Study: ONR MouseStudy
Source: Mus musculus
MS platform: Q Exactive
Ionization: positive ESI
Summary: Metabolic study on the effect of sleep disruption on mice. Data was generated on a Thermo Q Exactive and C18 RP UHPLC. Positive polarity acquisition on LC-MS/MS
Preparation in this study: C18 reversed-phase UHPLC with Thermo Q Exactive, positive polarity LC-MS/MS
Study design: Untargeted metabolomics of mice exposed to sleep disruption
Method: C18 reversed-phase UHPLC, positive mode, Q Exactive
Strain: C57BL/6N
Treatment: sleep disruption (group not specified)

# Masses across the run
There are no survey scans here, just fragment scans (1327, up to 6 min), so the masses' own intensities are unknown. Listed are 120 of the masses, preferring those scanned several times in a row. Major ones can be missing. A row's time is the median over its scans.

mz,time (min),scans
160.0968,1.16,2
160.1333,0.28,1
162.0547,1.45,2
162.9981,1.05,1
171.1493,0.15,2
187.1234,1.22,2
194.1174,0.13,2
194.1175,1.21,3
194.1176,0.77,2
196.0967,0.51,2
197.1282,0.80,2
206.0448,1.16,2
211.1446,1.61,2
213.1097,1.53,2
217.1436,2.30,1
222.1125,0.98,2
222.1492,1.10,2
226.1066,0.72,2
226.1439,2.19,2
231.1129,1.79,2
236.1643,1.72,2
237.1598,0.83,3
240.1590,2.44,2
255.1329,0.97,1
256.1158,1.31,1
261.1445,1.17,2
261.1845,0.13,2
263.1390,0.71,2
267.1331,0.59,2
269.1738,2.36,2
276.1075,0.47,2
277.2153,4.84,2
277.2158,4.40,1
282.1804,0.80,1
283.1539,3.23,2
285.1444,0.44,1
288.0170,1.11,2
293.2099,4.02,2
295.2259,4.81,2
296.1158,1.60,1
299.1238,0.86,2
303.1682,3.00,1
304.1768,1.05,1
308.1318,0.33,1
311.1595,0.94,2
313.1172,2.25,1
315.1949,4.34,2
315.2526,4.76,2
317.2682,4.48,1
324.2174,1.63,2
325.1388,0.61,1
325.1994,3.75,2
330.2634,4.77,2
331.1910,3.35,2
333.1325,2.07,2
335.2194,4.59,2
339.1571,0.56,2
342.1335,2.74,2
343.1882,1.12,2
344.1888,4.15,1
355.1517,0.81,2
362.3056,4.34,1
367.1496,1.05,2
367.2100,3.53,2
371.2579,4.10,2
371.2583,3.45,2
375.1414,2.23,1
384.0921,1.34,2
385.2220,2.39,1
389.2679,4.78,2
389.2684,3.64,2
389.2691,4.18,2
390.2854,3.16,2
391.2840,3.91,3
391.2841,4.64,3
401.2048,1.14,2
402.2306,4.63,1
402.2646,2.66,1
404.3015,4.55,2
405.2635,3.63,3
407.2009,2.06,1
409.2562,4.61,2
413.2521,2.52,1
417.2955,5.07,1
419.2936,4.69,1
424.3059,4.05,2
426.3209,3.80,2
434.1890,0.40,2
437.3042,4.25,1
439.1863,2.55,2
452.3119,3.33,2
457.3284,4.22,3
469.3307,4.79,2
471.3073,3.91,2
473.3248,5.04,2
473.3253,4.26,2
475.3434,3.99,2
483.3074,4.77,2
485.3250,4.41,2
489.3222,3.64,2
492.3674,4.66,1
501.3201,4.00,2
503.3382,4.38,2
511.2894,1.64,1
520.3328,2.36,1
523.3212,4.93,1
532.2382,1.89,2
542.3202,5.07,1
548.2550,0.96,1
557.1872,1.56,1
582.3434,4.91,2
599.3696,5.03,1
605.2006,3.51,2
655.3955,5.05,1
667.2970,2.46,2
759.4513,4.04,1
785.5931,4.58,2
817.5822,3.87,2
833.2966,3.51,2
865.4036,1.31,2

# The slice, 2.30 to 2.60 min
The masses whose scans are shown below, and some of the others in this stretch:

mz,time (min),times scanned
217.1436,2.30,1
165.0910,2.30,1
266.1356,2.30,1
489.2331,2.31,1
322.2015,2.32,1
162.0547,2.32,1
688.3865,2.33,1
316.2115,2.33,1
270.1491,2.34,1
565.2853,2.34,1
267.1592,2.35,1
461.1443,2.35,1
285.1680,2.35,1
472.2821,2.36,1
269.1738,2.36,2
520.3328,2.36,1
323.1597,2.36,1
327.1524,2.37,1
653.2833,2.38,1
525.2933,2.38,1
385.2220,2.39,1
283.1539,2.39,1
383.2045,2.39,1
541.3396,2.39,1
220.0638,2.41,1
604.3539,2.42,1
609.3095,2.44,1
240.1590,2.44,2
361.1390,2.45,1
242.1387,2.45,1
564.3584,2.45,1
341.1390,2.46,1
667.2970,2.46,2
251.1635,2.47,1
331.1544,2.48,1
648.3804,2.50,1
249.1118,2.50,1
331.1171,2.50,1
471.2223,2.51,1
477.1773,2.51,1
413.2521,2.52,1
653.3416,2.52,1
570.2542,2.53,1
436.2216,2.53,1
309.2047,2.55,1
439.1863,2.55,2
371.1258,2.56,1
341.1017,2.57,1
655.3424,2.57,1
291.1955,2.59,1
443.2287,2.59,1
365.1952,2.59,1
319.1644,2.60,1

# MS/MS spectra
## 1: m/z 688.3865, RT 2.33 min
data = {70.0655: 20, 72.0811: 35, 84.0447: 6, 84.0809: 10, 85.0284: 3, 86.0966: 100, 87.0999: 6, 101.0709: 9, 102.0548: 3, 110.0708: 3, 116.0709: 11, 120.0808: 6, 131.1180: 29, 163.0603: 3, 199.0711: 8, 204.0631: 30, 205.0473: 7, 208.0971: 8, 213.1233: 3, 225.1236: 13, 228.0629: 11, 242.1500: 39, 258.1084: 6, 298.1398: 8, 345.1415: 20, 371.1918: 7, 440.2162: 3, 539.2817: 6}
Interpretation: Assigned ions: 242.1500 C11H20N3O3+, 204.0631 C7H6N7O+, 86.0966 C5H12N+, 72.0811 C4H10N+. Ion C30H54N7O11+, likely [M+H]+ of C30H53N7O11; structure open.

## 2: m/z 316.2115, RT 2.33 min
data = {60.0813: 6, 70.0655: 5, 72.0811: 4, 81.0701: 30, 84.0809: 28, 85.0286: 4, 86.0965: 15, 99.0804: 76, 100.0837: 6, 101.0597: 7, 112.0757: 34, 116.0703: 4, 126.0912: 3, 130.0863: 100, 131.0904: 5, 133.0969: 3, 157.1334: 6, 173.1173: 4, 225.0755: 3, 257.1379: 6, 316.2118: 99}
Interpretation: Ion formula C16H30NO5+; adduct and structure open. A better scan would help confirm this.

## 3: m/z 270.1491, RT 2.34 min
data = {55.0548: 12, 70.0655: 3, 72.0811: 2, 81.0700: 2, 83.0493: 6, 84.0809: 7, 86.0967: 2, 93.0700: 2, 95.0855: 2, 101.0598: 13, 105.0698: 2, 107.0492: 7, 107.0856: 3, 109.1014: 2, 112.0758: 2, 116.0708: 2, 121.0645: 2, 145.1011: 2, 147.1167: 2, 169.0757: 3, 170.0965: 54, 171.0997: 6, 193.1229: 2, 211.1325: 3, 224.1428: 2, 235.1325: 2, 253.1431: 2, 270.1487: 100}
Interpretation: Peaks explained: 170.0965 C12H12N+, 107.0492 C7H7O+, 101.0598 C5H9O2+, 84.0809 C5H10N+, 83.0493 C5H7O+, 55.0548 C4H7+. Tentative composition C17H20NO2+.
Chance of each structure for C17H20NO2 [M]+: 6% O=C(O)CCCC[n+]1ccc(Cc2ccccc2)cc1 (in silico); 6% O=C(O)CCCC[n+]1cccc(Cc2ccccc2)c1 (in silico); 88% something else

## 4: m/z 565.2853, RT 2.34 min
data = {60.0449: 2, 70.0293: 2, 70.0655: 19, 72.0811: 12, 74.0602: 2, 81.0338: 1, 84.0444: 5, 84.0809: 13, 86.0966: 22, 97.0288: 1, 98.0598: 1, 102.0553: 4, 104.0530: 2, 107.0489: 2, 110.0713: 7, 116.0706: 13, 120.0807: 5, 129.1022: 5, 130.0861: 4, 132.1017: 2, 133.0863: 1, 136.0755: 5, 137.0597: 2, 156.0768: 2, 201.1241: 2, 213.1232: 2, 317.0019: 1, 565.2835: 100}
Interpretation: By mass alone: 116.0706 C5H10NO2+, 86.0966 C5H12N+, 84.0809 C5H10N+, 72.0811 C4H10N+, 70.0655 C4H8N+.

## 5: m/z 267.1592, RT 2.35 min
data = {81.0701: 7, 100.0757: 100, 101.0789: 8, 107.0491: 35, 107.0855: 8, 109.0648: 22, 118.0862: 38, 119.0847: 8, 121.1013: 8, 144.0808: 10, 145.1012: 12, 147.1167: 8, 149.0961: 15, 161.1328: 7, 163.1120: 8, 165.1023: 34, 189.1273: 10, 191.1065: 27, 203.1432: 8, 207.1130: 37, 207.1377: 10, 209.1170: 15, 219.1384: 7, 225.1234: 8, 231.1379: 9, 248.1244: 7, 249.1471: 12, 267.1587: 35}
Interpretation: Assigned product ions: 191.1065 C12H15O2+, 107.0491 C7H7O+. Ion C15H23O4+, likely [M+H]+ of C15H22O4; structure open. Much of the strong signal is not assigned to this ion.

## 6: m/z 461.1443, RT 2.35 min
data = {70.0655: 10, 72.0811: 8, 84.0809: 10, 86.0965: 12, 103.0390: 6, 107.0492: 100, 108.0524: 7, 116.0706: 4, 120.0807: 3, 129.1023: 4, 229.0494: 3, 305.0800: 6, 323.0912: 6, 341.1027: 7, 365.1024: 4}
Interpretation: By mass alone: 103.0390 C4H7O3+, 86.0965 C5H12N+, 84.0809 C5H10N+, 72.0811 C4H10N+, 70.0655 C4H8N+.

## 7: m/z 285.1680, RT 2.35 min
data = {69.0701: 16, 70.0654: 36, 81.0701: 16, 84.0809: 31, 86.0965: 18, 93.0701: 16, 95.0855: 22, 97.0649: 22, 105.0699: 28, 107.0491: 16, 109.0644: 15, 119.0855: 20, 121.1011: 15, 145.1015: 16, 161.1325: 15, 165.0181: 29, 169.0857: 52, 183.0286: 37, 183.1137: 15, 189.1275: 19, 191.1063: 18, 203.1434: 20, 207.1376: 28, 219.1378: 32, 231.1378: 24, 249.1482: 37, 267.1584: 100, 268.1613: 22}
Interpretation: Losses from the precursor: H2O to 267.1584, 2 H2O to 249.1482. By mass alone: 105.0699 C8H9+, 97.0649 C6H9O+, 95.0855 C7H11+, 84.0809 C5H10N+, 70.0654 C4H8N+.

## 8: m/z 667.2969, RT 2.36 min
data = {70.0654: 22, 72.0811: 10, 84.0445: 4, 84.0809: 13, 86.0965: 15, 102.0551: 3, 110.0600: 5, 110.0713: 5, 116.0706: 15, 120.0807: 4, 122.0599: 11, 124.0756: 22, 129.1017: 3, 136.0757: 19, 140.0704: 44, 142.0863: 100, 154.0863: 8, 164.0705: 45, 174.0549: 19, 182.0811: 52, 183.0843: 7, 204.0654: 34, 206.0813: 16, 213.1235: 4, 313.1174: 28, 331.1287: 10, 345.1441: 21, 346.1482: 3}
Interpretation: Assigned ions: 313.1174 C17H17N2O4+, 204.0654 C11H10NO3+, 182.0811 C9H12NO3+, 164.0705 C9H10NO2+, 142.0863 C7H12NO2+, 140.0704 C7H10NO2+. Tentative composition C34H43N4O10+.

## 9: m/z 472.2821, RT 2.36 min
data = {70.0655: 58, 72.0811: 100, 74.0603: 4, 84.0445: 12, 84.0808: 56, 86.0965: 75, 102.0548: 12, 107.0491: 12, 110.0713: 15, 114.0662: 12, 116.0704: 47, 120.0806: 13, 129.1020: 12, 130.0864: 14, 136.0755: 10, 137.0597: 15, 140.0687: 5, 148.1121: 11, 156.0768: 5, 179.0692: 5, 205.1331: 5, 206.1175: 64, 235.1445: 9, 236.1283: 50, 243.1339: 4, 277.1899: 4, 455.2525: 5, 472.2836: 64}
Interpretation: Ion C26H38N3O5+, likely [M+H]+ of C26H37N3O5; structure open. A better scan would help confirm this.
Chance of each structure for C26H37N3O5 [M+H]+: 10% COc1cc(CCC(=O)NCCCN(CCCCN)C(=O)CCc2ccc(O)cc2)ccc1O (in silico); 4% COc1cc(CCC(=O)N(CCCCN)CCCNC(=O)CCc2ccc(O)cc2)ccc1O (in silico); 86% something else

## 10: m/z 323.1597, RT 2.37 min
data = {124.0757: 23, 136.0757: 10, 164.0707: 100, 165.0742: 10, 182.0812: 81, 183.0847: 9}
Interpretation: Assigned ions: 182.0812 C9H12NO3+, 164.0707 C9H10NO2+, 136.0757 C8H10NO+, 124.0757 C7H10NO+. Tentative composition C16H23N2O5+.

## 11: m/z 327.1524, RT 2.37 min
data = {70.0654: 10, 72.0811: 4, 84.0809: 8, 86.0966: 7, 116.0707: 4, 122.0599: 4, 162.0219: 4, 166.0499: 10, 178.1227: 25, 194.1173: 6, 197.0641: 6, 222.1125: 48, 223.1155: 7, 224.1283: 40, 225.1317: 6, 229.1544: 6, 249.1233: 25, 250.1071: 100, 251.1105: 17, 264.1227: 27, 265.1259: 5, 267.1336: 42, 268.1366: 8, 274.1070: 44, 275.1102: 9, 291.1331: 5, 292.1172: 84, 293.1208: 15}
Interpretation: Fragments: 292.1172 C15H18NO5+, 274.1070 C15H16NO4+, 250.1071 C13H16NO4+, 222.1125 C12H16NO3+. Tentative composition C15H23N2O6+.

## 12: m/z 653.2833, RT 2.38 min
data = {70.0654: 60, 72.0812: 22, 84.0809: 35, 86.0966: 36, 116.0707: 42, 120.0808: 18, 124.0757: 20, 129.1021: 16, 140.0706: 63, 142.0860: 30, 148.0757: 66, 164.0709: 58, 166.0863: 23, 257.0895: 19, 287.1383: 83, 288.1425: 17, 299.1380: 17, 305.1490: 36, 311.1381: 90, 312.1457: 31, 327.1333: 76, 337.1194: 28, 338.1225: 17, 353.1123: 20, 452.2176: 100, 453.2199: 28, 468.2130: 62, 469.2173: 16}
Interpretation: By mass alone: 116.0707 C5H10NO2+, 86.0966 C5H12N+, 84.0809 C5H10N+, 72.0812 C4H10N+, 70.0654 C4H8N+.

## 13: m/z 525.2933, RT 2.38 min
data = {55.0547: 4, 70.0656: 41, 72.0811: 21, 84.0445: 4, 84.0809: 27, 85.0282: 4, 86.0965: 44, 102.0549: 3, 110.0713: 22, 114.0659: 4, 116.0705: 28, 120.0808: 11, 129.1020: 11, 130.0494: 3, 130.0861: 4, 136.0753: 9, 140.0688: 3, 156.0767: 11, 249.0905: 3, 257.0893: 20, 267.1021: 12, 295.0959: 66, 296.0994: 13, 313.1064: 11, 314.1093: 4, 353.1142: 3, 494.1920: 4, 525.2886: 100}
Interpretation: By mass alone: 116.0705 C5H10NO2+, 86.0965 C5H12N+, 84.0809 C5H10N+, 72.0811 C4H10N+, 70.0656 C4H8N+.

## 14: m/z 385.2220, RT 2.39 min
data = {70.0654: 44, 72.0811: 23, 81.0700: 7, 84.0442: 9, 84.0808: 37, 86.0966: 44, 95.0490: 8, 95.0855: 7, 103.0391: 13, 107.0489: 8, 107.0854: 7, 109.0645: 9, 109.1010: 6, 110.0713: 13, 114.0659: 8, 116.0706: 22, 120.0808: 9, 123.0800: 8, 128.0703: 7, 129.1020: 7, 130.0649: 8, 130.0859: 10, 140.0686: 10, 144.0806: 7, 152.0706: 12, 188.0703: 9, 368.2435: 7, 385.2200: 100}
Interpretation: By mass alone: 116.0706 C5H10NO2+, 86.0966 C5H12N+, 84.0808 C5H10N+, 72.0811 C4H10N+, 70.0654 C4H8N+.

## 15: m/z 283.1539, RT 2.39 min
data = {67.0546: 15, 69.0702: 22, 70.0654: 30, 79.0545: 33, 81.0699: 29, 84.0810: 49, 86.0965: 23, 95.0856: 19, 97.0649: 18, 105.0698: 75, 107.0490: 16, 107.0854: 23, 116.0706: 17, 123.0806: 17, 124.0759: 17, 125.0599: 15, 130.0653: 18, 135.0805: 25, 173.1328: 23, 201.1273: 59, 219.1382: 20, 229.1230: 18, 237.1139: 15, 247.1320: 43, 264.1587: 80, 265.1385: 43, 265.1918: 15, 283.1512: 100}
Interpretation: Losses from the precursor: 2 H2O to 247.1320, 3 H2O to 229.1230, CH2O2 + H2O to 219.1382. By mass alone: 105.0698 C8H9+, 84.0810 C5H10N+, 81.0699 C6H9+, 79.0545 C6H7+, 70.0654 C4H8N+.

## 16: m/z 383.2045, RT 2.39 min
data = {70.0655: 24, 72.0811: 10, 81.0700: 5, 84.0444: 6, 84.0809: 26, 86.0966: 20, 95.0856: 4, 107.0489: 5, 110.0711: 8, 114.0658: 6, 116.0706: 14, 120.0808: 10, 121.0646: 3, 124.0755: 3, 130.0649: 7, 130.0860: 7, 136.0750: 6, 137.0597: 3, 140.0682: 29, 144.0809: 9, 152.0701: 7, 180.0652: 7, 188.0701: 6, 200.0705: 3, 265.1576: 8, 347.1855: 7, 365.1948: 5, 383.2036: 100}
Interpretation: Losses from the precursor: H2O to 365.1948. By mass alone: 116.0706 C5H10NO2+, 86.0966 C5H12N+, 84.0809 C5H10N+, 72.0811 C4H10N+, 70.0655 C4H8N+.

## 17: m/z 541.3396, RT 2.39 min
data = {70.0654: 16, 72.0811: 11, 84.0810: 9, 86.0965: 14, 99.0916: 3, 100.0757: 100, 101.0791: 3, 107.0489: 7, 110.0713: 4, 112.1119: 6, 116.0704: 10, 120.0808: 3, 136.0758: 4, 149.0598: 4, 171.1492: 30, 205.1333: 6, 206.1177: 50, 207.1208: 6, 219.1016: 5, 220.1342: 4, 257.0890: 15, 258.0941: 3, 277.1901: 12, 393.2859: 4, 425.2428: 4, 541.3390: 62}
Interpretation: Tentative composition C30H45N4O5+.
Chance of each structure for C30H44N4O5 [M+H]+: 11% CC(=O)NCCCNCCCCN(CCCNC(=O)CCc1ccc(O)cc1)C(=O)CCc1ccc(O)cc1 (in silico); 89% something else

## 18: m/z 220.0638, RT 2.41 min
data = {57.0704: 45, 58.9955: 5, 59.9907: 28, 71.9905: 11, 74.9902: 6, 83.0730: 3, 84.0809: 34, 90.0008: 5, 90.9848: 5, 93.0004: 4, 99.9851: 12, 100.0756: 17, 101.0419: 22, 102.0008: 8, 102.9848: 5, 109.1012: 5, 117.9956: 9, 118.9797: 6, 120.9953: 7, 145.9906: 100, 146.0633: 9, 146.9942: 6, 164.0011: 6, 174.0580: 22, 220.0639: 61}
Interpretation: Assigned ions: 145.9906 C4H4NO3S+, 57.0704 C4H9+. Ion C8H14NO4S+, likely [M+H]+ of C8H13NO4S; structure open.

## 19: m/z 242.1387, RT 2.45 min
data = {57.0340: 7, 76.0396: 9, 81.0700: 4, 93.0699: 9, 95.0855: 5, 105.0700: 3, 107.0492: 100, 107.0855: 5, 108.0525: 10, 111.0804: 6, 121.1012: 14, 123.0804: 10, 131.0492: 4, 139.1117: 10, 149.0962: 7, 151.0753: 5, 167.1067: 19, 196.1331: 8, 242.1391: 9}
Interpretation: Assigned product ions: 167.1067 C10H15O2+, 123.0804 C8H11O+, 107.0492 C7H7O+. Ion formula C12H20NO4+; adduct and structure open.

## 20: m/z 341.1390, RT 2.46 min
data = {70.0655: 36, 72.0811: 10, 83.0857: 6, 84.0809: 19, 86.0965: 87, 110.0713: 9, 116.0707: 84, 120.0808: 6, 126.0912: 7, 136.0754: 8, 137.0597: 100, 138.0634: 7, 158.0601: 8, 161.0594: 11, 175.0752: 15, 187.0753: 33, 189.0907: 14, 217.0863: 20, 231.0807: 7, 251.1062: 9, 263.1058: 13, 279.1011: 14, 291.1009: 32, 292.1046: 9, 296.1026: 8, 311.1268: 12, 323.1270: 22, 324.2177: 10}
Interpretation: By mass alone: 116.0707 C5H10NO2+, 86.0965 C5H12N+, 84.0809 C5H10N+, 72.0811 C4H10N+, 70.0655 C4H8N+.

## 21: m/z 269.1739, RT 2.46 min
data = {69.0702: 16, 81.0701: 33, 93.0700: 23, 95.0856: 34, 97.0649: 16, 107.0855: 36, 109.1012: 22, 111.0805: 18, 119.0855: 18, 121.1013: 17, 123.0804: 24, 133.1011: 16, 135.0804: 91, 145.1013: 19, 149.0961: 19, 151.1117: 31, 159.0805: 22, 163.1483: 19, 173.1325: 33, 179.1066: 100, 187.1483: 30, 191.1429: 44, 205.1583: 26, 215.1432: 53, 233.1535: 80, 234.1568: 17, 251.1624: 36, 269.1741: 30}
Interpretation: Losses from the precursor: 2 H2O to 233.1535, 3 H2O to 215.1432, CH2O2 + H2O to 205.1583. By mass alone: 109.1012 C8H13+, 107.0855 C8H11+, 95.0856 C7H11+, 93.0700 C7H9+, 81.0701 C6H9+.

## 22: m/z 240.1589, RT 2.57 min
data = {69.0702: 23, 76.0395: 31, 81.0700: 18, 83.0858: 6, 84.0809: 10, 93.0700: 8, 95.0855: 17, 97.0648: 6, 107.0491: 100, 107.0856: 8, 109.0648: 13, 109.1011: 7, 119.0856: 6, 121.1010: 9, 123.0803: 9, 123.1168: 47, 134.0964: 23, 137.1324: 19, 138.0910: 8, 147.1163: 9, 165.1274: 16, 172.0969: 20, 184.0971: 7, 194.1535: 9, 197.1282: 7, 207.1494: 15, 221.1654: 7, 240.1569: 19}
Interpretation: Peaks explained: 134.0964 C9H12N+, 123.1168 C9H15+, 107.0491 C7H7O+, 76.0395 C2H6NO2+. Ion C13H22NO3+, likely [M+H]+ of C13H21NO3; structure open. Likely class: Carboxylic acids and derivatives.
Chance of each structure for C13H21NO3 [M+H]+: 10% CC(C)=CCCC(C)=CCC(=O)NCC(=O)O (in silico); 4% C=C(C)C(CC=C(C)C)CC(=O)NCC(=O)O (in silico); 86% something else

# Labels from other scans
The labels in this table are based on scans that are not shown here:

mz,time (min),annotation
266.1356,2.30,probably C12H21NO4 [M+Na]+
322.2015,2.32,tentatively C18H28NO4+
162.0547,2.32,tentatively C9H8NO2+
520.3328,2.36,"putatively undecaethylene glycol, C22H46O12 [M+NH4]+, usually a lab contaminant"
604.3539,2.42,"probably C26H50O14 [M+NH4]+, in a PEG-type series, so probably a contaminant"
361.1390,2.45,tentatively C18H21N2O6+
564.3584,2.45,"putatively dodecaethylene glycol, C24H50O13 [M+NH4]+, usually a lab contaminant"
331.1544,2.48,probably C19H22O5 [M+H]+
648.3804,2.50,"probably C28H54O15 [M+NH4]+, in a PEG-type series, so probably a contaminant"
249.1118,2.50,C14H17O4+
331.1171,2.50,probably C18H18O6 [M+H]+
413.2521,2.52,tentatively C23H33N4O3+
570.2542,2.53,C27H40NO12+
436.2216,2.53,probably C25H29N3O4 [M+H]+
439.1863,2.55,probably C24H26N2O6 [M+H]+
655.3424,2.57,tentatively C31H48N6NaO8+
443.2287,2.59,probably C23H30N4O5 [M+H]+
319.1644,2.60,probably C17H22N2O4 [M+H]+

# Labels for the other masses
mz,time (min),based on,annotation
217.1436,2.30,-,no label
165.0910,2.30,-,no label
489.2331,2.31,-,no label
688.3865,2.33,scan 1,probably C30H53N7O11 [M+H]+
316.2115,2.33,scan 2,probably C16H30NO5+
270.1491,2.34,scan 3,tentatively C17H20NO2+
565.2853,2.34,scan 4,no label
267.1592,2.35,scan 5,probably C15H22O4 [M+H]+ (the spectrum may be mixed)
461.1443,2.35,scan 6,no label
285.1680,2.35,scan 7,no label
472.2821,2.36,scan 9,probably C26H37N3O5 [M+H]+
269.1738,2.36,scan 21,no label
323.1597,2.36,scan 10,tentatively C16H23N2O5+
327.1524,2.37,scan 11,tentatively C15H23N2O6+
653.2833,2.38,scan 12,no label
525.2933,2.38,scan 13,no label
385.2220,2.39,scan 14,no label
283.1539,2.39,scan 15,no label
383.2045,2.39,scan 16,no label
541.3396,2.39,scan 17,tentatively C30H45N4O5+
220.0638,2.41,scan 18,probably C8H13NO4S [M+H]+
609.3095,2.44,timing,"probably [M+Na]+ of the molecule that gives 604.3539 (C26H50O14), in a PEG-type series, so probably a contaminant"
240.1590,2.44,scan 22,probably C13H21NO3 [M+H]+
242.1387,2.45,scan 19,C12H20NO4+
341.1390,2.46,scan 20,no label
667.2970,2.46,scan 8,tentatively C34H43N4O10+
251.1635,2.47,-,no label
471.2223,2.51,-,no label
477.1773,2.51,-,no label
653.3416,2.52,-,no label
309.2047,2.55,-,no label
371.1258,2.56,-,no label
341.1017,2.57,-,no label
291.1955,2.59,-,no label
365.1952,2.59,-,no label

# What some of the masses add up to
- At 2.42 min, 2 masses probably come from one molecule, C26H50O14, in a PEG-type series, so probably a contaminant: 604.3539 [M+NH4]+ and 609.3095 [M+Na]+.